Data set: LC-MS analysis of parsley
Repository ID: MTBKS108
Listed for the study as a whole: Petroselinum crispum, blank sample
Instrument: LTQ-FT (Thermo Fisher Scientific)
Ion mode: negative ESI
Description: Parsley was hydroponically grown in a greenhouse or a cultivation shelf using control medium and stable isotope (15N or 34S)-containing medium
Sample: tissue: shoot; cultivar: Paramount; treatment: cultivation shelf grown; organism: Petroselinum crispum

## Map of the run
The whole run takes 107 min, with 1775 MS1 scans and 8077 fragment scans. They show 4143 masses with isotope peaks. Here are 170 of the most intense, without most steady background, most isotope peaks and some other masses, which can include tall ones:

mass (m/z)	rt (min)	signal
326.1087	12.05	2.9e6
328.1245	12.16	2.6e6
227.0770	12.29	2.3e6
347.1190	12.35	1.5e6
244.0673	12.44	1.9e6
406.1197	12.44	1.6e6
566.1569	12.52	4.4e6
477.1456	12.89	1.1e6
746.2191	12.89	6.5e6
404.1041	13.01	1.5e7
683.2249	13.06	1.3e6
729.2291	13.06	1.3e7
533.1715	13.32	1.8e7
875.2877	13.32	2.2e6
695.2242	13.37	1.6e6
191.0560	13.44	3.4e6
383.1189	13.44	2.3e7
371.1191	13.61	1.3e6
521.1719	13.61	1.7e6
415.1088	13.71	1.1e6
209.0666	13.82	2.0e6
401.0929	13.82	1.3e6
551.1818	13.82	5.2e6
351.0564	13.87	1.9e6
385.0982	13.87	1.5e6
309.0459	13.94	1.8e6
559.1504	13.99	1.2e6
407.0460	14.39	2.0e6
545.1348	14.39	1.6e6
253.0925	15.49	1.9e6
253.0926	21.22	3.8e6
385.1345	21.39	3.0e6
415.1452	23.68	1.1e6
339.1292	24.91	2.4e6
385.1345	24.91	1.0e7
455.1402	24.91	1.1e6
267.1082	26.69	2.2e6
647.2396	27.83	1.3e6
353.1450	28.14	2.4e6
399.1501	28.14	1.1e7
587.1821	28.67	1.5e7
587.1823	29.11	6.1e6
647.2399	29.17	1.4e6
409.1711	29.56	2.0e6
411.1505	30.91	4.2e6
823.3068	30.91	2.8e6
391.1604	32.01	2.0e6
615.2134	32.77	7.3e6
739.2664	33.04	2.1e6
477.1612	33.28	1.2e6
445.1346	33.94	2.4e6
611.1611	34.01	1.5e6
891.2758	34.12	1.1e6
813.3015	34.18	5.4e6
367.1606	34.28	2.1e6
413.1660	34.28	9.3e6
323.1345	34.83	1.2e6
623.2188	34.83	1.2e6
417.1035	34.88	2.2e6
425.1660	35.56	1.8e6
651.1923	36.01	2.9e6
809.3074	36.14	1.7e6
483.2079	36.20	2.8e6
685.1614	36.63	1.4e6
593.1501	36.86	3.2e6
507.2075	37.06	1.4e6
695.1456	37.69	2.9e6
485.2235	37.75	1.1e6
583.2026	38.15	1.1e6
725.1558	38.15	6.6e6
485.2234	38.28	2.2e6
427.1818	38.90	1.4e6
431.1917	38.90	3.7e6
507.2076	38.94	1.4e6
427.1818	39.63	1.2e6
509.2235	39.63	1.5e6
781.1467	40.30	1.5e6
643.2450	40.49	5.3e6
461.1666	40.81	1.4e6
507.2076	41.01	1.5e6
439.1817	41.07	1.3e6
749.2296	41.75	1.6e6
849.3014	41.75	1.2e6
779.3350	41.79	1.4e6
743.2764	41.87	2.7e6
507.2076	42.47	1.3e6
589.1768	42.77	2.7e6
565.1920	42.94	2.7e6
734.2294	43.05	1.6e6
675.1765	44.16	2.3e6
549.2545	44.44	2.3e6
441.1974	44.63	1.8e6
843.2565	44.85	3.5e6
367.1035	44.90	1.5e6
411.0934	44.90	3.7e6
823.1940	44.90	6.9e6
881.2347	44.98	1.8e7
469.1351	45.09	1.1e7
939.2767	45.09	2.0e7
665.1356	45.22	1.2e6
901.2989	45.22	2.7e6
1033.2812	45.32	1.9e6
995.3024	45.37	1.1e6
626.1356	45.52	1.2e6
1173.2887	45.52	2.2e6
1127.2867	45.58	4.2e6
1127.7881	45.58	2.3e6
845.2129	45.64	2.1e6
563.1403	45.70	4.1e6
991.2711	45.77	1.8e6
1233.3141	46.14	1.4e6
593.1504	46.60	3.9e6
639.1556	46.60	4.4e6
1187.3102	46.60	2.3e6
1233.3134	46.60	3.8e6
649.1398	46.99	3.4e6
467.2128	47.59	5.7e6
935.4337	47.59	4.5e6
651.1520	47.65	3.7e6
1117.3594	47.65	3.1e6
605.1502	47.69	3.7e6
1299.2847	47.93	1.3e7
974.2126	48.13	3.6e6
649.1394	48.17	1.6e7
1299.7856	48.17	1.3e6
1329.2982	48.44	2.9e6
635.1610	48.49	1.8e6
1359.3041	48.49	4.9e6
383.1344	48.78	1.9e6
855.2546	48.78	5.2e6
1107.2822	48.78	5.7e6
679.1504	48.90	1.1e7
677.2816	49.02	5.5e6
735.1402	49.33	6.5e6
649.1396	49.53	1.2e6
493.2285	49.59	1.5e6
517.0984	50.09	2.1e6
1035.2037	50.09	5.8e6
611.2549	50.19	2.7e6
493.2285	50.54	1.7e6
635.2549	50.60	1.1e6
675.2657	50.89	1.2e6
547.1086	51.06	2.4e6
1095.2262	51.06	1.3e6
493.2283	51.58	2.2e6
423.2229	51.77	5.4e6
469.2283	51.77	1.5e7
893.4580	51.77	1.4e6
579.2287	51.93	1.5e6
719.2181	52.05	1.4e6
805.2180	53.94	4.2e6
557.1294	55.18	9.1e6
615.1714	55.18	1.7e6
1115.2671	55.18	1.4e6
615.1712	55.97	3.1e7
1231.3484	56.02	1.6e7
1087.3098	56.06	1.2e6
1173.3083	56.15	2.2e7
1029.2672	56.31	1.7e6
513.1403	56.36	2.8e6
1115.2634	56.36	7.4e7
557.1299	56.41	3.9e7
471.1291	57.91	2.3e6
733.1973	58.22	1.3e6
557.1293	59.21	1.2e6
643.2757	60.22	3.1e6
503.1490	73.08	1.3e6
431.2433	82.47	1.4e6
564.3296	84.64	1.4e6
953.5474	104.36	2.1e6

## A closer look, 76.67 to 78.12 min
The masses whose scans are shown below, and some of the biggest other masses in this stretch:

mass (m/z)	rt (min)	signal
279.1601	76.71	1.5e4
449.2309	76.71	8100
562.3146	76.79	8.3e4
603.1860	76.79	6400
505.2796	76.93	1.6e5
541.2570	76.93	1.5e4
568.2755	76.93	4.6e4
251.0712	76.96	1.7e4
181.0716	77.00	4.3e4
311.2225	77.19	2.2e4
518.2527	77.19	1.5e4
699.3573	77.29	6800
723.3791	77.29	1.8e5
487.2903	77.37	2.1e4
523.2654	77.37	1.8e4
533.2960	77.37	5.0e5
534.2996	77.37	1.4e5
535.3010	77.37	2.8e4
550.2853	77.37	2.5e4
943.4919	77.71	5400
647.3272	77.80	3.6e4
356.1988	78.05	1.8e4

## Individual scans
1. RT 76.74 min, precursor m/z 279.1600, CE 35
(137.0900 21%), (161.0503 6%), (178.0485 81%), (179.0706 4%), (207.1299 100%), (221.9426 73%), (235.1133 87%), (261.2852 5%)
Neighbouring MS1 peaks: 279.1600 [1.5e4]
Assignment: Best ion formula, uncertain: C16H23O4-. This scan alone may not settle the call. Some main peaks are unassigned, so the spectrum may be mixed.

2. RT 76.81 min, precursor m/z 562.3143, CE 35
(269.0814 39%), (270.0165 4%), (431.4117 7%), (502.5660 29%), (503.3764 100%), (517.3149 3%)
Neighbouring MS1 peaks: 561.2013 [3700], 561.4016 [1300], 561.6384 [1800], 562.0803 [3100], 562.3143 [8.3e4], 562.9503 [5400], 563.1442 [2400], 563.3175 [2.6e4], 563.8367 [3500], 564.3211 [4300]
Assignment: Best ion formula, uncertain: C27H49NO9P-. This scan alone may not settle the call. Some main peaks are unassigned, so the spectrum may be mixed.

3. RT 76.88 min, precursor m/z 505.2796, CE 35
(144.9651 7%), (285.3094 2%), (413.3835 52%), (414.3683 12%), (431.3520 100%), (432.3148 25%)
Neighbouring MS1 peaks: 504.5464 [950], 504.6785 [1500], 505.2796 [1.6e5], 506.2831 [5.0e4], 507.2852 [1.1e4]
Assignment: The ion is C28H41O8-. This scan alone may not settle the call. Some main peaks are unassigned, so the spectrum may be mixed.

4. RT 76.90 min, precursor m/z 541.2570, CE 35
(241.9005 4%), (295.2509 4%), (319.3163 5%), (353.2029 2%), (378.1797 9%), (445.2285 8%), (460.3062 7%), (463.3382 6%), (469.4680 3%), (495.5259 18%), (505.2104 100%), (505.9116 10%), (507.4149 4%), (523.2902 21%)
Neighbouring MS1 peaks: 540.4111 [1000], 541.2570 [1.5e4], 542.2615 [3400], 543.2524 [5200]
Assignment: Appears at about the same time as scan 3, and the two masses fit one molecule, C28H42O8, as [M-H]- there and [M+Cl]- here. So this ion is probably C28H42ClO8-.

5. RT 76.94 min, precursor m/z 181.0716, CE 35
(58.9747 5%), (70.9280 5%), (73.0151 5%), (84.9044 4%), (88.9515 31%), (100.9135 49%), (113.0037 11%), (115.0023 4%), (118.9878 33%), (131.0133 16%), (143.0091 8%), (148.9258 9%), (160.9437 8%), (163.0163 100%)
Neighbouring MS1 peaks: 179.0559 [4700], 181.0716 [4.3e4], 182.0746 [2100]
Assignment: Best ion formula, uncertain: C6H13O6-. Some main peaks are unassigned, so the spectrum may be mixed.

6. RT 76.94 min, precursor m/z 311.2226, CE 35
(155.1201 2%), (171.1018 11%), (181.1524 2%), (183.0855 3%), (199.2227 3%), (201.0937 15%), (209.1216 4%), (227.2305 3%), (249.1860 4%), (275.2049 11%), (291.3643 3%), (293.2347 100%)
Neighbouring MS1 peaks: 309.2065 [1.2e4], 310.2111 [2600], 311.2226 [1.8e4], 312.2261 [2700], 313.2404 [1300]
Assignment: Best ion formula, uncertain: C18H31O4-. Some main peaks are unassigned, so the spectrum may be mixed.

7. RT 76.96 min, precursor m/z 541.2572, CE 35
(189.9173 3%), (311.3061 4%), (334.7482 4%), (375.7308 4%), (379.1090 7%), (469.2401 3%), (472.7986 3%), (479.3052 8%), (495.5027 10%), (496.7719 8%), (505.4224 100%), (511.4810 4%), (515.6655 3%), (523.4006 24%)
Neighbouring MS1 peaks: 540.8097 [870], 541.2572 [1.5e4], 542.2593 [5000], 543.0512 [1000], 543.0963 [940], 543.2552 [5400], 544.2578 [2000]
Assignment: Appears at about the same time as scan 3, and together they fit one molecule, C28H42O8, as [M-H]- there and [M+Cl]- here. So this ion is probably C28H42ClO8-.

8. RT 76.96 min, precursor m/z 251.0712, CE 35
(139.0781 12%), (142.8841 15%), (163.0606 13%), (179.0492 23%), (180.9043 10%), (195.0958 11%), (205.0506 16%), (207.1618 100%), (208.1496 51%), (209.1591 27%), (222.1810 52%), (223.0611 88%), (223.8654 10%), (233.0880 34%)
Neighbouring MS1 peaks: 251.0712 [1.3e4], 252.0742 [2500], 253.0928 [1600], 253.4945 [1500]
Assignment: Best ion formula, uncertain: C16H11O3-. This scan alone may not settle the call.

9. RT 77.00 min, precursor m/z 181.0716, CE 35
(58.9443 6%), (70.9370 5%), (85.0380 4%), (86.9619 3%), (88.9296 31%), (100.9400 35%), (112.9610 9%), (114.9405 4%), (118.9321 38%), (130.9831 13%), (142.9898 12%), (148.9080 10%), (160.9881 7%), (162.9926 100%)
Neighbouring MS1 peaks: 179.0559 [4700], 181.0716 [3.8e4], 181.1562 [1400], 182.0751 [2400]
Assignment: Best ion formula, uncertain: C6H13O6-. Some main peaks are unassigned, so the spectrum may be mixed.

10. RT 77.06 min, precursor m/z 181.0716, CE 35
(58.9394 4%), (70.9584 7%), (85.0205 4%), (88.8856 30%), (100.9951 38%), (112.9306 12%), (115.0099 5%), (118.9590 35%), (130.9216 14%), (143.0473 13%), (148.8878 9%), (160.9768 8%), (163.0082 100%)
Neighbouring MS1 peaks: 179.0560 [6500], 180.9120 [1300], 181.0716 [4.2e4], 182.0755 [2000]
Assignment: Best ion formula, uncertain: C6H13O6-. Some main peaks are unassigned, so the spectrum may be mixed.

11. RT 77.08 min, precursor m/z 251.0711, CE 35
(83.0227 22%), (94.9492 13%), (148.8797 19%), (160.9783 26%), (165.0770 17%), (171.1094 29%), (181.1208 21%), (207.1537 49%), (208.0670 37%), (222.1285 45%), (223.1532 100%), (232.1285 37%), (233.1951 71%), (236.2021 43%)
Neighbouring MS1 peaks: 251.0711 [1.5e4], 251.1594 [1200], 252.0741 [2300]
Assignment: Best ion formula, uncertain: C16H11O3-. This scan alone may not settle the call.

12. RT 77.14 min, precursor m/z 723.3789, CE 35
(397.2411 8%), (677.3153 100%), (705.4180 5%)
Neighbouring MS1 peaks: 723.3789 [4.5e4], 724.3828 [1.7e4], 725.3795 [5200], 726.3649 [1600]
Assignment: Best ion formula, uncertain: C34H59O16-. This scan alone may not settle the call. Some main peaks are unassigned, so the spectrum may be mixed.

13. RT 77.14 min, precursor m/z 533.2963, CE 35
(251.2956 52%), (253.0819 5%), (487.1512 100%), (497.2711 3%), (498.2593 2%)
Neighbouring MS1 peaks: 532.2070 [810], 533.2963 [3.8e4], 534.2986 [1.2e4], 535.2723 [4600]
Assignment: The ion is C26H45O11-. This scan alone may not settle the call. Some main peaks are unassigned, so the spectrum may be mixed.

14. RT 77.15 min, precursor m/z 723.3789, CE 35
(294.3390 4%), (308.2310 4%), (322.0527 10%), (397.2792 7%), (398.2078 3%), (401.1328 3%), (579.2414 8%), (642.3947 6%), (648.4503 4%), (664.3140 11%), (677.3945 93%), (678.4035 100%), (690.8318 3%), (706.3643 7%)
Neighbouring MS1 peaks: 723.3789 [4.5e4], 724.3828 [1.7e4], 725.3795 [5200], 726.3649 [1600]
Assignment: Best ion formula, uncertain: C34H59O16-. This scan alone may not settle the call. Some main peaks are unassigned, so the spectrum may be mixed.

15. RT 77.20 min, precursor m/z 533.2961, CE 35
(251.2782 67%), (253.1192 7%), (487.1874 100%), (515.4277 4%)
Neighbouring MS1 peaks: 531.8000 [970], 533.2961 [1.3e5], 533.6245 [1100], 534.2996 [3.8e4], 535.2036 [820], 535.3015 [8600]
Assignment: The ion is C26H45O11-. This scan alone may not settle the call. Some main peaks are unassigned, so the spectrum may be mixed.

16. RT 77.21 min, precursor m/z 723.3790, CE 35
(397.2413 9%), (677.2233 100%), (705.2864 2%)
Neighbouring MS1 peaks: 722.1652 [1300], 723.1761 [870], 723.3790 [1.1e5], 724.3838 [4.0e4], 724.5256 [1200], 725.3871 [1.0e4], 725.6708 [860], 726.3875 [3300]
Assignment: Best ion formula, uncertain: C34H59O16-. This scan alone may not settle the call. Some main peaks are unassigned, so the spectrum may be mixed.

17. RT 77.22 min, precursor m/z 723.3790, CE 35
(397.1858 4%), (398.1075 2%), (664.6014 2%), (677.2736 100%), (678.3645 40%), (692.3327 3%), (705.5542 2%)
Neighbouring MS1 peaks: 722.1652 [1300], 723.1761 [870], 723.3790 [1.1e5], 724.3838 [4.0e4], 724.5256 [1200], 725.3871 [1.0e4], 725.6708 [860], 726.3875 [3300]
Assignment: Best ion formula, uncertain: C34H59O16-. This scan alone may not settle the call. Some main peaks are unassigned, so the spectrum may be mixed.

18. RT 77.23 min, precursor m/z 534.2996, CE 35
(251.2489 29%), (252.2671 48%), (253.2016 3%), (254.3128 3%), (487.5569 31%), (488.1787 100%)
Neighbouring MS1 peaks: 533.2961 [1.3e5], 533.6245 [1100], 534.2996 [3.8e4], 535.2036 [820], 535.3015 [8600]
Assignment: The ion is C26H45O11-. What was isolated is the M+1 isotope of that ion.

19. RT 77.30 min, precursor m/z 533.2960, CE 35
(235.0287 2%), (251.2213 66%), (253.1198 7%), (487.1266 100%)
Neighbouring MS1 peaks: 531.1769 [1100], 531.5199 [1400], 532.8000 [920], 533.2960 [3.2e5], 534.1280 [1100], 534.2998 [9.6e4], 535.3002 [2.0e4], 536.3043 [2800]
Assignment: The ion is C26H45O11-. This scan alone may not settle the call. Some main peaks are unassigned, so the spectrum may be mixed.

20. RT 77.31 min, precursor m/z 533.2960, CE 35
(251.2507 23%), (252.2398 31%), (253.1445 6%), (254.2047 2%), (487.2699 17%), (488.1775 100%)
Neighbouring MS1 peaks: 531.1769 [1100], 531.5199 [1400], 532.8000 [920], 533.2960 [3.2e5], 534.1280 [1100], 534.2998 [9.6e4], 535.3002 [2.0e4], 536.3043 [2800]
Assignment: The ion is C26H45O11-. This scan alone may not settle the call. Some main peaks are unassigned, so the spectrum may be mixed.

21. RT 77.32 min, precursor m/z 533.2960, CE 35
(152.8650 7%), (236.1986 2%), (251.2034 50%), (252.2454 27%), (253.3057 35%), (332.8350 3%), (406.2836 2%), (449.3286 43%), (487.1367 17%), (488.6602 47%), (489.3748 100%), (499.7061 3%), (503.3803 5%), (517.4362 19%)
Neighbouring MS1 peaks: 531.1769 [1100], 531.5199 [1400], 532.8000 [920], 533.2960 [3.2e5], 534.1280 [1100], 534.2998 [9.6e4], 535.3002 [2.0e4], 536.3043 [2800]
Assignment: The ion is C26H45O11-. This scan alone may not settle the call. Some main peaks are unassigned, so the spectrum may be mixed.

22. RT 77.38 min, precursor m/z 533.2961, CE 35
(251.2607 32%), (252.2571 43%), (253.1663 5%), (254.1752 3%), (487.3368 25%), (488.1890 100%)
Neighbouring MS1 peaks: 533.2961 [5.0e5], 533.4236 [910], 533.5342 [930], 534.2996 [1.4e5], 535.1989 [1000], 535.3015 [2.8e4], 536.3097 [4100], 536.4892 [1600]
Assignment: The ion is C26H45O11-. This scan alone may not settle the call. Some main peaks are unassigned, so the spectrum may be mixed.

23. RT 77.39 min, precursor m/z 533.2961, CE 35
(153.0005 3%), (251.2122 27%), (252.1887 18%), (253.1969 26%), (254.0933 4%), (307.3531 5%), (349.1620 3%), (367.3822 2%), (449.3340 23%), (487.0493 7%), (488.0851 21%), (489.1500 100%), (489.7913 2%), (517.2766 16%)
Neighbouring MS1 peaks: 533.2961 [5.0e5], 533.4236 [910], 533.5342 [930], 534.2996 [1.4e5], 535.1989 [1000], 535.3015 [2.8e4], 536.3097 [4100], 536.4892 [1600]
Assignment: The ion is C26H45O11-. This scan alone may not settle the call. Some main peaks are unassigned, so the spectrum may be mixed.

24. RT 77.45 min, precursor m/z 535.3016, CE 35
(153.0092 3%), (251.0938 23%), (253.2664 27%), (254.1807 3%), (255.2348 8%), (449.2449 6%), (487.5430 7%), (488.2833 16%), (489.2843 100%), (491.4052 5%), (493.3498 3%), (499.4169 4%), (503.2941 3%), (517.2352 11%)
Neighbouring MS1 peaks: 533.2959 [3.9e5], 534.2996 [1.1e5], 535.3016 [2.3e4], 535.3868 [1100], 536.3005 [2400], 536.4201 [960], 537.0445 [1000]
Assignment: Best ion formula, uncertain: C26H45O11-. What was isolated is the M+2 isotope of that ion.

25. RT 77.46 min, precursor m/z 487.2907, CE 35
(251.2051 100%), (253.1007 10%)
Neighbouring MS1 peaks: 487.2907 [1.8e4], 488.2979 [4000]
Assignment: This mass peaks at the same time as that of scan 13, and together they fit one molecule, C25H44O9, as [M+HCOO]- there and [M-H]- here. So this ion is probably C25H43O9-.

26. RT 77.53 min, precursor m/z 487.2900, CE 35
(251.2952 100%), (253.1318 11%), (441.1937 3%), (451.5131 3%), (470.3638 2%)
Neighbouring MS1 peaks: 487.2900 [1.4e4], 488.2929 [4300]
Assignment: This mass peaks at the same time as that of scan 13, and the two masses fit one molecule, C25H44O9, as [M+HCOO]- there and [M-H]- here. So this ion is probably C25H43O9-.

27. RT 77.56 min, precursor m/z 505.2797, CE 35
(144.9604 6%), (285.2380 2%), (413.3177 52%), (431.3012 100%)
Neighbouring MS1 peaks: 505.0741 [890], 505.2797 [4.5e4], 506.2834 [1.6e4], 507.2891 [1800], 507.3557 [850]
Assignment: The ion is C28H41O8-. This scan alone may not settle the call. Some main peaks are unassigned, so the spectrum may be mixed.

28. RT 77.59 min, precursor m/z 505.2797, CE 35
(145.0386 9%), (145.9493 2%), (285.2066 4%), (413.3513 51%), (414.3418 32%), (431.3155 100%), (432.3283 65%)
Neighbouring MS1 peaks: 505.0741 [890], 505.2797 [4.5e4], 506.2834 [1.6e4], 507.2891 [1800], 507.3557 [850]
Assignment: The ion is C28H41O8-. This scan alone may not settle the call. Some main peaks are unassigned, so the spectrum may be mixed.

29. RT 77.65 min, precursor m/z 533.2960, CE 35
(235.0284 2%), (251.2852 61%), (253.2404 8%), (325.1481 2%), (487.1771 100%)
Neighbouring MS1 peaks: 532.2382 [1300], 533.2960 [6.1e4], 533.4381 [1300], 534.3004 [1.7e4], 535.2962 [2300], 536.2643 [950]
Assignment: The ion is C26H45O11-. This scan alone may not settle the call. Some main peaks are unassigned, so the spectrum may be mixed.

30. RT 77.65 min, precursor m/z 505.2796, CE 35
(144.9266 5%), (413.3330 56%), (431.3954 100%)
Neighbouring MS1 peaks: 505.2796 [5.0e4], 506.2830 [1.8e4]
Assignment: The ion is C28H41O8-. This scan alone may not settle the call. Some main peaks are unassigned, so the spectrum may be mixed.

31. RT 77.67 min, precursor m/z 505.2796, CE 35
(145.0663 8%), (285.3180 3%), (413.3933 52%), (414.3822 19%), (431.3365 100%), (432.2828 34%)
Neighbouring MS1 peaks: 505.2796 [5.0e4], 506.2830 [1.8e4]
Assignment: The ion is C28H41O8-. This scan alone may not settle the call. Some main peaks are unassigned, so the spectrum may be mixed.

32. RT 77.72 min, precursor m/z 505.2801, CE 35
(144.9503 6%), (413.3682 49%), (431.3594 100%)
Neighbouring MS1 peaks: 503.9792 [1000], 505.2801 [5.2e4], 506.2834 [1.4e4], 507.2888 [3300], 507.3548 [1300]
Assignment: The ion is C28H41O8-. This scan alone may not settle the call. Some main peaks are unassigned, so the spectrum may be mixed.

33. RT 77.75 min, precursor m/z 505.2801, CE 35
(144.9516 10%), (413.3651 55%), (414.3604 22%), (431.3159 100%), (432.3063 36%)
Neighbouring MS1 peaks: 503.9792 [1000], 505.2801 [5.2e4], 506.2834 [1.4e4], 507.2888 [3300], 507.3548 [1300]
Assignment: The ion is C28H41O8-. This scan alone may not settle the call. Some main peaks are unassigned, so the spectrum may be mixed.

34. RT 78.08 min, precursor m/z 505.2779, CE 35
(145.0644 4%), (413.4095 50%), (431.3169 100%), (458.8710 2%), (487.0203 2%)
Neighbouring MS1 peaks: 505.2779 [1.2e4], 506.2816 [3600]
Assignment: Best ion formula, uncertain: C28H41O8-. This scan alone may not settle the call. Some main peaks are unassigned, so the spectrum may be mixed.

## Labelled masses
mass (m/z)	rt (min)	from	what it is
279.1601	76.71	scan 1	tentatively C16H23O4- (the spectrum may be mixed)
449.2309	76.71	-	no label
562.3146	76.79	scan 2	tentatively C27H49NO9P- (the spectrum may be mixed)
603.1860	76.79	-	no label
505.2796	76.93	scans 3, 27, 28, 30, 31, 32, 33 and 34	probably C28H41O8- (the spectrum may be mixed), which with 541.2570 and 568.2755 fits [M-H]- of C28H42O8
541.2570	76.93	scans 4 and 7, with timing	probably [M+Cl]- of the molecule that gives 505.2796 (C28H42O8)
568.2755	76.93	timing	probably [M+NO3]- of the molecule that gives 505.2796 (C28H42O8)
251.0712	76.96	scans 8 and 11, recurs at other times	tentatively C16H11O3- (perhaps background, or a peak's tail)
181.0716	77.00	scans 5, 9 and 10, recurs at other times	tentatively C6H13O6- (the spectrum may be mixed) (perhaps background, or a peak's tail)
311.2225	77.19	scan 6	tentatively C18H31O4- (the spectrum may be mixed)
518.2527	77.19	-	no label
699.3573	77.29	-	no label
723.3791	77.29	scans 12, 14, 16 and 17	tentatively C34H59O16- (the spectrum may be mixed)
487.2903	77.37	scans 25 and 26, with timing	probably [M-H]- of the molecule that gives 533.2960 (C25H44O9)
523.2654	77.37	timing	probably [M+Cl]- of the molecule that gives 533.2960 (C25H44O9)
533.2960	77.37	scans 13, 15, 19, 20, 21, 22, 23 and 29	probably C26H45O11- (the spectrum may be mixed), which with 487.2903, 523.2654 and 550.2853 fits [M+HCOO]- of C25H44O9
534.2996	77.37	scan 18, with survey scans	probably an isotope peak of 533.2960
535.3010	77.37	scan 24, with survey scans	probably an isotope peak of 533.2960
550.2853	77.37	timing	probably [M+NO3]- of the molecule that gives 533.2960 (C25H44O9)
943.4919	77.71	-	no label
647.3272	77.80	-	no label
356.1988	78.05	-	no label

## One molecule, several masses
- At 76.93 min, 3 masses probably come from one molecule, C28H42O8: 505.2796 [M-H]-, 541.2570 [M+Cl]- and 568.2755 [M+NO3]-.
- At 77.37 min, 4 masses probably come from one molecule, C25H44O9: 533.2960 [M+HCOO]-, 487.2903 [M-H]-, 523.2654 [M+Cl]- and 550.2853 [M+NO3]-.